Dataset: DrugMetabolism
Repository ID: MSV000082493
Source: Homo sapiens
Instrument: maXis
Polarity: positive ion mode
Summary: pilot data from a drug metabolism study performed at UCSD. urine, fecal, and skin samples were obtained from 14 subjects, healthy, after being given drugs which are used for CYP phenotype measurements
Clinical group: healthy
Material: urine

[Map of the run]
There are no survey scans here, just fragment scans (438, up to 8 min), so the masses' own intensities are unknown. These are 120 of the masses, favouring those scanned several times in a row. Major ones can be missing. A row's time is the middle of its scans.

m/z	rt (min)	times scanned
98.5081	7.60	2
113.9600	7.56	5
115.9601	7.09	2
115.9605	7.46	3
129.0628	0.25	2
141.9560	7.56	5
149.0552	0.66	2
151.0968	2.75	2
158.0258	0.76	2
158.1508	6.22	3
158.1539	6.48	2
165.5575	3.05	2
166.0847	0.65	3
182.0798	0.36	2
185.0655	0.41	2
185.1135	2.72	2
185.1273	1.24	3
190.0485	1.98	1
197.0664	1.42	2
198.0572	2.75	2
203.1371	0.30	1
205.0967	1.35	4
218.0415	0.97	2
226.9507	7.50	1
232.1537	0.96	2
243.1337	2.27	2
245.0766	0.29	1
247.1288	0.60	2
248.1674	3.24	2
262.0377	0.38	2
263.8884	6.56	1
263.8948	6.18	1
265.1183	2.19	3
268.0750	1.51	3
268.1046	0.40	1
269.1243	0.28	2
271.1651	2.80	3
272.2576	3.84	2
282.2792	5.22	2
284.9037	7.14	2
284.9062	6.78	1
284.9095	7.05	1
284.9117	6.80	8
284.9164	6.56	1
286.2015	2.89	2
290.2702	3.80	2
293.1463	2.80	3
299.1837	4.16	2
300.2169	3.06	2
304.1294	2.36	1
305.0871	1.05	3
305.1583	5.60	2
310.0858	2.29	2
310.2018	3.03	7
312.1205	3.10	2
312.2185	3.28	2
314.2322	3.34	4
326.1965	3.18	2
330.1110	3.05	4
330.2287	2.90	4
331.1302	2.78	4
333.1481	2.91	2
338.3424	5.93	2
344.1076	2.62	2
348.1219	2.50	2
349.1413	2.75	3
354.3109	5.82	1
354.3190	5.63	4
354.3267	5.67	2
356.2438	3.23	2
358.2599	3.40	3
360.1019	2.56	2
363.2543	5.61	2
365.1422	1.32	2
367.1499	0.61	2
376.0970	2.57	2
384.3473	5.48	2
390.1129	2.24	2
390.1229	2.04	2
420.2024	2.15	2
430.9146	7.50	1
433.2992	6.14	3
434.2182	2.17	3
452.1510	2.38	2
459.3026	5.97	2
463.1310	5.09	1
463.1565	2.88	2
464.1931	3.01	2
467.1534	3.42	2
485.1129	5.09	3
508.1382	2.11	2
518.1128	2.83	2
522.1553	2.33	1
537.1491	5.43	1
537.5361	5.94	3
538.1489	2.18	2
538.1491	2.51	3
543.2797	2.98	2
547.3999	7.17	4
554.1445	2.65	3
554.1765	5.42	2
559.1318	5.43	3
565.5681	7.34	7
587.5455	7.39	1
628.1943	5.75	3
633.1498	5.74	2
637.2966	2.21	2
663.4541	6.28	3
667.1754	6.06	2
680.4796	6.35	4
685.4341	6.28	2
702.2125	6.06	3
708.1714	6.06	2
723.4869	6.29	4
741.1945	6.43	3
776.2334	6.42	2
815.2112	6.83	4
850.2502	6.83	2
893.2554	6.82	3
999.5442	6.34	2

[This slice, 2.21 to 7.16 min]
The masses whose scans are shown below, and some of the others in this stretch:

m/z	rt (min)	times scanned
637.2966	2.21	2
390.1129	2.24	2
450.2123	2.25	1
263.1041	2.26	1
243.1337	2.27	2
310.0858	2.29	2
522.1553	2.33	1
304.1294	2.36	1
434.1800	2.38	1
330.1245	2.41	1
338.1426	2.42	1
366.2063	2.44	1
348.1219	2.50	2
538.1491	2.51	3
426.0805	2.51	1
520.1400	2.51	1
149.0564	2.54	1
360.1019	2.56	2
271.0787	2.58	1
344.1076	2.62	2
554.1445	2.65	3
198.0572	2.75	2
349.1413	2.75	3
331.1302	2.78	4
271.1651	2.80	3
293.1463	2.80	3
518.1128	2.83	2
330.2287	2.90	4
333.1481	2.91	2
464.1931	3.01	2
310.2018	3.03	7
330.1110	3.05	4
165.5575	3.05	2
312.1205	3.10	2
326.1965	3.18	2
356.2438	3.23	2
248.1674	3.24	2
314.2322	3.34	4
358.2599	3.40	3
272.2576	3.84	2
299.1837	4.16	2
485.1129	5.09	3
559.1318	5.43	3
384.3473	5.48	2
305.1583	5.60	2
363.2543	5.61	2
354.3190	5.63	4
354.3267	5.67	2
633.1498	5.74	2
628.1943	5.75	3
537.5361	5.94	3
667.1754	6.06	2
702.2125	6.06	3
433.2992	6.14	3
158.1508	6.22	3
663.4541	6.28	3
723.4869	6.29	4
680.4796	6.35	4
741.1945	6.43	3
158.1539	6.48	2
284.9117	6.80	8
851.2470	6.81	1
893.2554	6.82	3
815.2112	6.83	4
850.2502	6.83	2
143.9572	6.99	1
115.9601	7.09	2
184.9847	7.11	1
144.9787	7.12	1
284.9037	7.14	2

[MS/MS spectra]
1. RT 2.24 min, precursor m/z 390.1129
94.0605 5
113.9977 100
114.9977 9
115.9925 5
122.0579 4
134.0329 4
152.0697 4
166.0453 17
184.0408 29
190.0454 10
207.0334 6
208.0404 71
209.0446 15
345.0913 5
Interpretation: Ion formula C18H20N3O5S+; adduct and structure open. Confidence 1.00. Likely class: Lactams.
Annotated peaks: m/z 345.0913 C17H17N2O4S+ (loss of CH3NO); m/z 190.0454 C5H8N3O5+; m/z 184.0408 C8H10NO2S+; m/z 166.0453 C3H8N3O5+; m/z 122.0579 C7H8NO+

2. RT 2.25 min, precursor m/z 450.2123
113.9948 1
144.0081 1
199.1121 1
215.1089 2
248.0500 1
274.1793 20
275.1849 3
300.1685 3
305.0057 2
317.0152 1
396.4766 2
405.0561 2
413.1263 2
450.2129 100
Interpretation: Ion C23H32NO8+, likely [M+H]+ of C23H31NO8; structure open. A better scan would help confirm this. Confidence 0.77.
Structure candidates for C23H31NO8 [M+H]+, most likely first: C[N+]1([O-])CCC23CCCCC2C1Cc1ccc(OC2OC(C(=O)O)C(O)C(O)C2O)cc13 (in silico): 8%; CN1CCC23CCCCC2C1C(O)c1ccc(OC2OC(C(=O)O)C(O)C(O)C2O)cc13: 8%; other: 84%
Annotated peaks: m/z 450.2129 precursor; m/z 274.1793 C17H24NO2+ (loss of C6H8O6); m/z 199.1121 C14H15O+

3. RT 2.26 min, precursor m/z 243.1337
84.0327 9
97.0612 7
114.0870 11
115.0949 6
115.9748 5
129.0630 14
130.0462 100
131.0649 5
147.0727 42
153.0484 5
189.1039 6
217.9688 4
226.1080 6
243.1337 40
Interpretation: Ion formula C11H19N2O4+; adduct and structure open. Some main peaks are unassigned, so the spectrum may be mixed.

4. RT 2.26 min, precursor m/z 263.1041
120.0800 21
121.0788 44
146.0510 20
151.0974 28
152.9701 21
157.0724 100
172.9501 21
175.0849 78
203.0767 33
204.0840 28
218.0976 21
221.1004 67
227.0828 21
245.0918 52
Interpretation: Losses from the precursor: H2O to 245.0918, 2 H2O to 227.0828. No formula scored well. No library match.

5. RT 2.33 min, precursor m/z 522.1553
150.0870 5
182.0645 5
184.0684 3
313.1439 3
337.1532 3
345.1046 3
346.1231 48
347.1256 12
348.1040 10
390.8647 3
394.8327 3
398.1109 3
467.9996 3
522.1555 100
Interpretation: Ion C23H28N3O9S+, likely [M+H]+ of C23H27N3O9S; structure open. Confidence 0.72. Likely class: Organooxygen compounds. A better scan would help confirm this.
Annotated peaks: m/z 522.1555 precursor; m/z 150.0870 C4H12N3O3+

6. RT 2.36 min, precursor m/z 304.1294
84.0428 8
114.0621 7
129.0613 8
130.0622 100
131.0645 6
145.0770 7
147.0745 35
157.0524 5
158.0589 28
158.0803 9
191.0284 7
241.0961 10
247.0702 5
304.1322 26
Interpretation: Tentatively indol-3-ylacetylglutamine, NC(=O)CCC(NC(=O)Cc1c[nH]c2ccccc12)C(=O)O (C15H17N3O4, [M+H]+). Confidence 0.62. Likely class: Carboxylic acids and derivatives.
Structure candidates for C15H17N3O4 [M+H]+, most likely first: indol-3-ylacetylglutamine, NC(=O)CCC(NC(=O)Cc1c[nH]c2ccccc12)C(=O)O: 62%; NC(=O)CCC(NC(=O)Cc1cc2ccccc2[nH]1)C(=O)O: 5%; other: 33%
Annotated peaks: m/z 247.0702 C12H11N2O4+ (loss of C3H7N); m/z 241.0961 C14H13N2O2+ (loss of CH5NO2); m/z 158.0803 C7H12NO3+ (loss of C8H6N2O); m/z 158.0589 C10H8NO+ (loss of C5H10N2O3); m/z 147.0745 C5H11N2O3+ (loss of C10H7NO); m/z 145.0770 C9H9N2+ (loss of C6H9NO4); m/z 84.0428 C4H6NO+

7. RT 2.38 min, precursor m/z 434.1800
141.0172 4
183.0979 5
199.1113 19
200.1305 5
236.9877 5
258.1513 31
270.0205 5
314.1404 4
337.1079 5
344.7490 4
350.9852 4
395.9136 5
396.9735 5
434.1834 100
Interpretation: No formula scored well. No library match.

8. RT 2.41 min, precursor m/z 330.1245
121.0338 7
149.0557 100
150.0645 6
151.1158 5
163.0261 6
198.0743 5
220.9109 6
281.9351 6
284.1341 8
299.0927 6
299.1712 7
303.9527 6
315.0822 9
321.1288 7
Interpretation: Ranked ion formulas (unconfirmed): C15H19F3N3S+, score 0.54. The first would be C15H18F3N3S as [M+H]+. Under C15H19F3N3S+: peaks explained: 284.1341 C14H17F3N3+, 198.0743 C10H13FNS+, 149.0557 C7H8F3+. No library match.

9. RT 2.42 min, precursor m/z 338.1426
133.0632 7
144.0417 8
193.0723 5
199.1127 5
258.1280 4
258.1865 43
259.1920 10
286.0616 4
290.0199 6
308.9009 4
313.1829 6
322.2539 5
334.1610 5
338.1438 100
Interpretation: Ion C17H24NO4S+, likely [M+H]+ of C17H23NO4S; structure open. Confidence 0.91. Likely class: Morphinans. A better scan would help confirm this.
Structure candidates for C17H23NO4S [M+H]+, most likely first: CN1CCC23CCCCC2C1Cc1ccc(OS(=O)(=O)O)cc13 (in silico): 13%; other: 87%
Annotated peaks: m/z 338.1438 precursor; m/z 258.1865 C17H24NO+ (loss of SO3); m/z 258.1280 C16H20NS+ (loss of CH4O4); m/z 133.0632 C9H9O+

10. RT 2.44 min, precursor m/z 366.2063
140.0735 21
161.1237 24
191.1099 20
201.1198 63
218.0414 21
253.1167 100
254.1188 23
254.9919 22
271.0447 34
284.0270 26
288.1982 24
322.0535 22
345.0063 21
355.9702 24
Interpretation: Ion formula probably C18H28N3O5+. A better scan would help confirm this.

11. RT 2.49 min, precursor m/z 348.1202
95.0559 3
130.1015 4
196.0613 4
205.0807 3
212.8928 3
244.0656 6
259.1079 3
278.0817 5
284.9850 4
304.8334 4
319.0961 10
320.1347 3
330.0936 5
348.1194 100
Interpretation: Ion formula probably C21H18NO4+. A better scan would help confirm this.

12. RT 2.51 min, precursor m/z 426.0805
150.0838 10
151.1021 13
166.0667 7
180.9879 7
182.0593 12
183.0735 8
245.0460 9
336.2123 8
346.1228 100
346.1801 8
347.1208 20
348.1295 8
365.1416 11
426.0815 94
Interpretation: Ion C17H20N3O6S2+, likely [M+H]+ of C17H19N3O6S2; structure open. A better scan would help confirm this. Confidence 0.72.
Annotated peaks: m/z 426.0815 precursor; m/z 347.1208 C17H19N2O6+ (loss of HNS2); m/z 346.1228 C17H20N3O3S+ (loss of SO3); m/z 166.0667 C9H12NS+

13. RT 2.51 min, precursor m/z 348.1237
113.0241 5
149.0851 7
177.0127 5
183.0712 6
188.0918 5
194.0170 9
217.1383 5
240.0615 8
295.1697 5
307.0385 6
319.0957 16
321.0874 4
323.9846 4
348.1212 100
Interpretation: Ion formula probably C21H18NO4+. A better scan would help confirm this.

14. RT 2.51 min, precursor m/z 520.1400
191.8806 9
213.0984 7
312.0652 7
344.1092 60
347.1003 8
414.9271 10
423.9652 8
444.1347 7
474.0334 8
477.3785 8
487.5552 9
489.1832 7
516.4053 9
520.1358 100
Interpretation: Ion formula probably C23H26N3O9S+. Another ion of the same compound would help confirm this. Confidence 0.85.
Annotated peaks: m/z 520.1358 precursor; m/z 347.1003 C20H15N2O4+

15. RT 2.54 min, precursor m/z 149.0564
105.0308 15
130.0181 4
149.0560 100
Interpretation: Ion formula probably C7H10NaO2+. A better scan would help confirm this. Confidence 0.70.
Annotated peaks: m/z 149.0560 precursor; m/z 105.0308 C5H6NaO+ (loss of C2H4O)

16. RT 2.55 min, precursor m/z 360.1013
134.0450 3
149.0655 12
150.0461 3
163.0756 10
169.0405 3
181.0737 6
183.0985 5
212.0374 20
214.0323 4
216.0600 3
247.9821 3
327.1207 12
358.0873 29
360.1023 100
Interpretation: Ion formula probably C17H18N3O4S+. A better scan would help confirm this. Confidence 0.85.
Annotated peaks: m/z 360.1023 precursor; m/z 214.0323 C12H8NOS+ (loss of C5H10N2O3); m/z 212.0374 C9H10NO3S+ (loss of C8H8N2O); m/z 181.0737 C12H9N2+ (loss of C5H9NO4S); m/z 163.0756 C10H11O2+ (loss of C7H7N3O2S); m/z 134.0450 C4H8NO4+

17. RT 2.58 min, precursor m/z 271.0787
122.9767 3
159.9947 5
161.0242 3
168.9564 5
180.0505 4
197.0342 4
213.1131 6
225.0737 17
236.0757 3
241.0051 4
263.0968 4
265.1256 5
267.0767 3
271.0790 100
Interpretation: Ion formula C10H16NaO7+; adduct and structure open. A better scan would help confirm this.

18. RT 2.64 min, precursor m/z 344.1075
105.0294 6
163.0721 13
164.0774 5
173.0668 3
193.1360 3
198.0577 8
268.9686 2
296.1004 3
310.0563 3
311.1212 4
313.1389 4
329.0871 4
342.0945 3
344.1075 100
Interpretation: Ion formula probably C17H18N3O3S+. A better scan would help confirm this.

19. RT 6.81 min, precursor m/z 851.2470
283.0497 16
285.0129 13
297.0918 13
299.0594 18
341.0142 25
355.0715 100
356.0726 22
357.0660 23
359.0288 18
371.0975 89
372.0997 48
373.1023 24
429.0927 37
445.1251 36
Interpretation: Reads as siloxane background ion. Confidence 0.95.

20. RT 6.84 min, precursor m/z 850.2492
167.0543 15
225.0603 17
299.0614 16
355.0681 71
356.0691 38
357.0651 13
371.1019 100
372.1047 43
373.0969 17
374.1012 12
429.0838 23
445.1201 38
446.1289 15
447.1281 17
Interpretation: Reads as siloxane background ion. A better scan would help confirm this. Confidence 0.93.

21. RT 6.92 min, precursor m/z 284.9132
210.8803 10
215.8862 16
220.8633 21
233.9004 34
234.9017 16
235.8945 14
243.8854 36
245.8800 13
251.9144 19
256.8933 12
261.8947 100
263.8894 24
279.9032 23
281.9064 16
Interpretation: Reads as inorganic or metal-containing ion. Confidence 0.80.

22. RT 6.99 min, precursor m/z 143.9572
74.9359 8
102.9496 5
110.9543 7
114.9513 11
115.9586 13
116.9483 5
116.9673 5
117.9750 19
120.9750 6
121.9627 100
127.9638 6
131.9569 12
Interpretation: Reads as inorganic or metal-containing ion. Confidence 0.80.

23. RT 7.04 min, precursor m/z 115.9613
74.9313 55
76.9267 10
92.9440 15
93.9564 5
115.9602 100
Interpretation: Reads as inorganic or metal-containing ion. Confidence 0.80.

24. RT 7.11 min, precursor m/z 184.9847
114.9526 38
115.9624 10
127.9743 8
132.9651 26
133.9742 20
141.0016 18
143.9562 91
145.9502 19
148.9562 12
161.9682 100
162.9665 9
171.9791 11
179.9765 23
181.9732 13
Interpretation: Reads as inorganic or metal-containing ion. Confidence 0.80.

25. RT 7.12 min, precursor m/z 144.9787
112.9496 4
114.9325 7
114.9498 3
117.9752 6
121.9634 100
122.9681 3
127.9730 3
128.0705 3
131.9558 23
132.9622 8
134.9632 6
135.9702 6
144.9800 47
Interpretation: Reads as inorganic or metal-containing ion. Confidence 0.80.

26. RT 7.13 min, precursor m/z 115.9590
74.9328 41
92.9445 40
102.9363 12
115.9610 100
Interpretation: Reads as inorganic or metal-containing ion. Confidence 0.80.

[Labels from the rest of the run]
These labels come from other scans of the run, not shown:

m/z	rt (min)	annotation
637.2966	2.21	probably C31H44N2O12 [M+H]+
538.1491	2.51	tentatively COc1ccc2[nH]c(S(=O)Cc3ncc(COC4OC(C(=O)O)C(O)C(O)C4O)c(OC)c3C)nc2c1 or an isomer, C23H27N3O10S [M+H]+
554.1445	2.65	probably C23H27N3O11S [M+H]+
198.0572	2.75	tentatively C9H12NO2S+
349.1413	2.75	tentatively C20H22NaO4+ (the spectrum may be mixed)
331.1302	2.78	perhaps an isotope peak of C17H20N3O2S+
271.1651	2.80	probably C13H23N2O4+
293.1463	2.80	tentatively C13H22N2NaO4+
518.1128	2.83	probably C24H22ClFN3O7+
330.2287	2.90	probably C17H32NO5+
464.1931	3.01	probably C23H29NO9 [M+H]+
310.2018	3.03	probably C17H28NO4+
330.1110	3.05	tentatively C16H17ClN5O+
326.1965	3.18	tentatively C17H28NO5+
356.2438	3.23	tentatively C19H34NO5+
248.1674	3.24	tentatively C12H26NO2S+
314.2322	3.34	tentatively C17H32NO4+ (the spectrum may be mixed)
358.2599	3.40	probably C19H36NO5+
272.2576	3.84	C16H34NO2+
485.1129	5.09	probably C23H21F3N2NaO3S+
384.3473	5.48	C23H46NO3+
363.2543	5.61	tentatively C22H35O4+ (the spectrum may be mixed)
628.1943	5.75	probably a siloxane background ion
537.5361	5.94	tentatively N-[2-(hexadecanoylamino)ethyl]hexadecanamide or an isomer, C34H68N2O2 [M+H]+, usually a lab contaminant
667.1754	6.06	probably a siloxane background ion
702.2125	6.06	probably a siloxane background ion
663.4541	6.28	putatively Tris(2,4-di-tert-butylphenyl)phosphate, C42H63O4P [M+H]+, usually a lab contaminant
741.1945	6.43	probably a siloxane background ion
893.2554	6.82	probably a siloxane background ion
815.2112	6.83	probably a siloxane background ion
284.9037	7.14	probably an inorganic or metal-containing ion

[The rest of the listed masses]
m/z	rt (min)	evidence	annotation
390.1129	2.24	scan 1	C18H20N3O5S+
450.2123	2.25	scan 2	probably C23H31NO8 [M+H]+
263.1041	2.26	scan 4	unknown
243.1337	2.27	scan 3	probably C11H19N2O4+ (the spectrum may be mixed)
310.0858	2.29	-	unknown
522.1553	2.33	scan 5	probably C23H27N3O9S [M+H]+
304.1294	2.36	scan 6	tentatively indol-3-ylacetylglutamine, C15H17N3O4 [M+H]+
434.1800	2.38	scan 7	unknown
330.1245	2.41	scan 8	unknown
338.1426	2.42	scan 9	probably C17H23NO4S [M+H]+
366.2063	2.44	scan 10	tentatively C18H28N3O5+
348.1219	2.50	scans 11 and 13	tentatively C21H18NO4+
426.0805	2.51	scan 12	probably C17H19N3O6S2 [M+H]+
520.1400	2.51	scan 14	tentatively C23H26N3O9S+
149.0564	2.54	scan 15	tentatively C7H10NaO2+
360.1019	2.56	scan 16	tentatively C17H18N3O4S+
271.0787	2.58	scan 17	probably C10H16NaO7+
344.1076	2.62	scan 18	tentatively C17H18N3O3S+
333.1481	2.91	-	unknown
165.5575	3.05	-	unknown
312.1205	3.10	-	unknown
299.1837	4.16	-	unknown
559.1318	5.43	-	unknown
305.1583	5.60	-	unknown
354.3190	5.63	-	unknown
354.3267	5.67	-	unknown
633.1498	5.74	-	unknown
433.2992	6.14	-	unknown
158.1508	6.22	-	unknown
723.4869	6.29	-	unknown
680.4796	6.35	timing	probably [M+NH4]+ of the molecule that gives 663.4541 (putatively Tris(2,4-di-tert-butylphenyl)phosphate), usually a lab contaminant
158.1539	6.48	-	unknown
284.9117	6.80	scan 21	probably an inorganic or metal-containing ion
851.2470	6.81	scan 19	probably a siloxane background ion
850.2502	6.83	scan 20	probably a siloxane background ion
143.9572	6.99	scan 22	probably an inorganic or metal-containing ion
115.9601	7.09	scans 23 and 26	probably an inorganic or metal-containing ion
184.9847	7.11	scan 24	probably an inorganic or metal-containing ion
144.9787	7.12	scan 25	probably an inorganic or metal-containing ion

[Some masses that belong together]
- At 6.28 min, 2 masses probably come from one molecule, putatively Tris(2,4-di-tert-butylphenyl)phosphate (C42H63O4P), usually a lab contaminant: 663.4541 [M+H]+ and 680.4796 [M+NH4]+.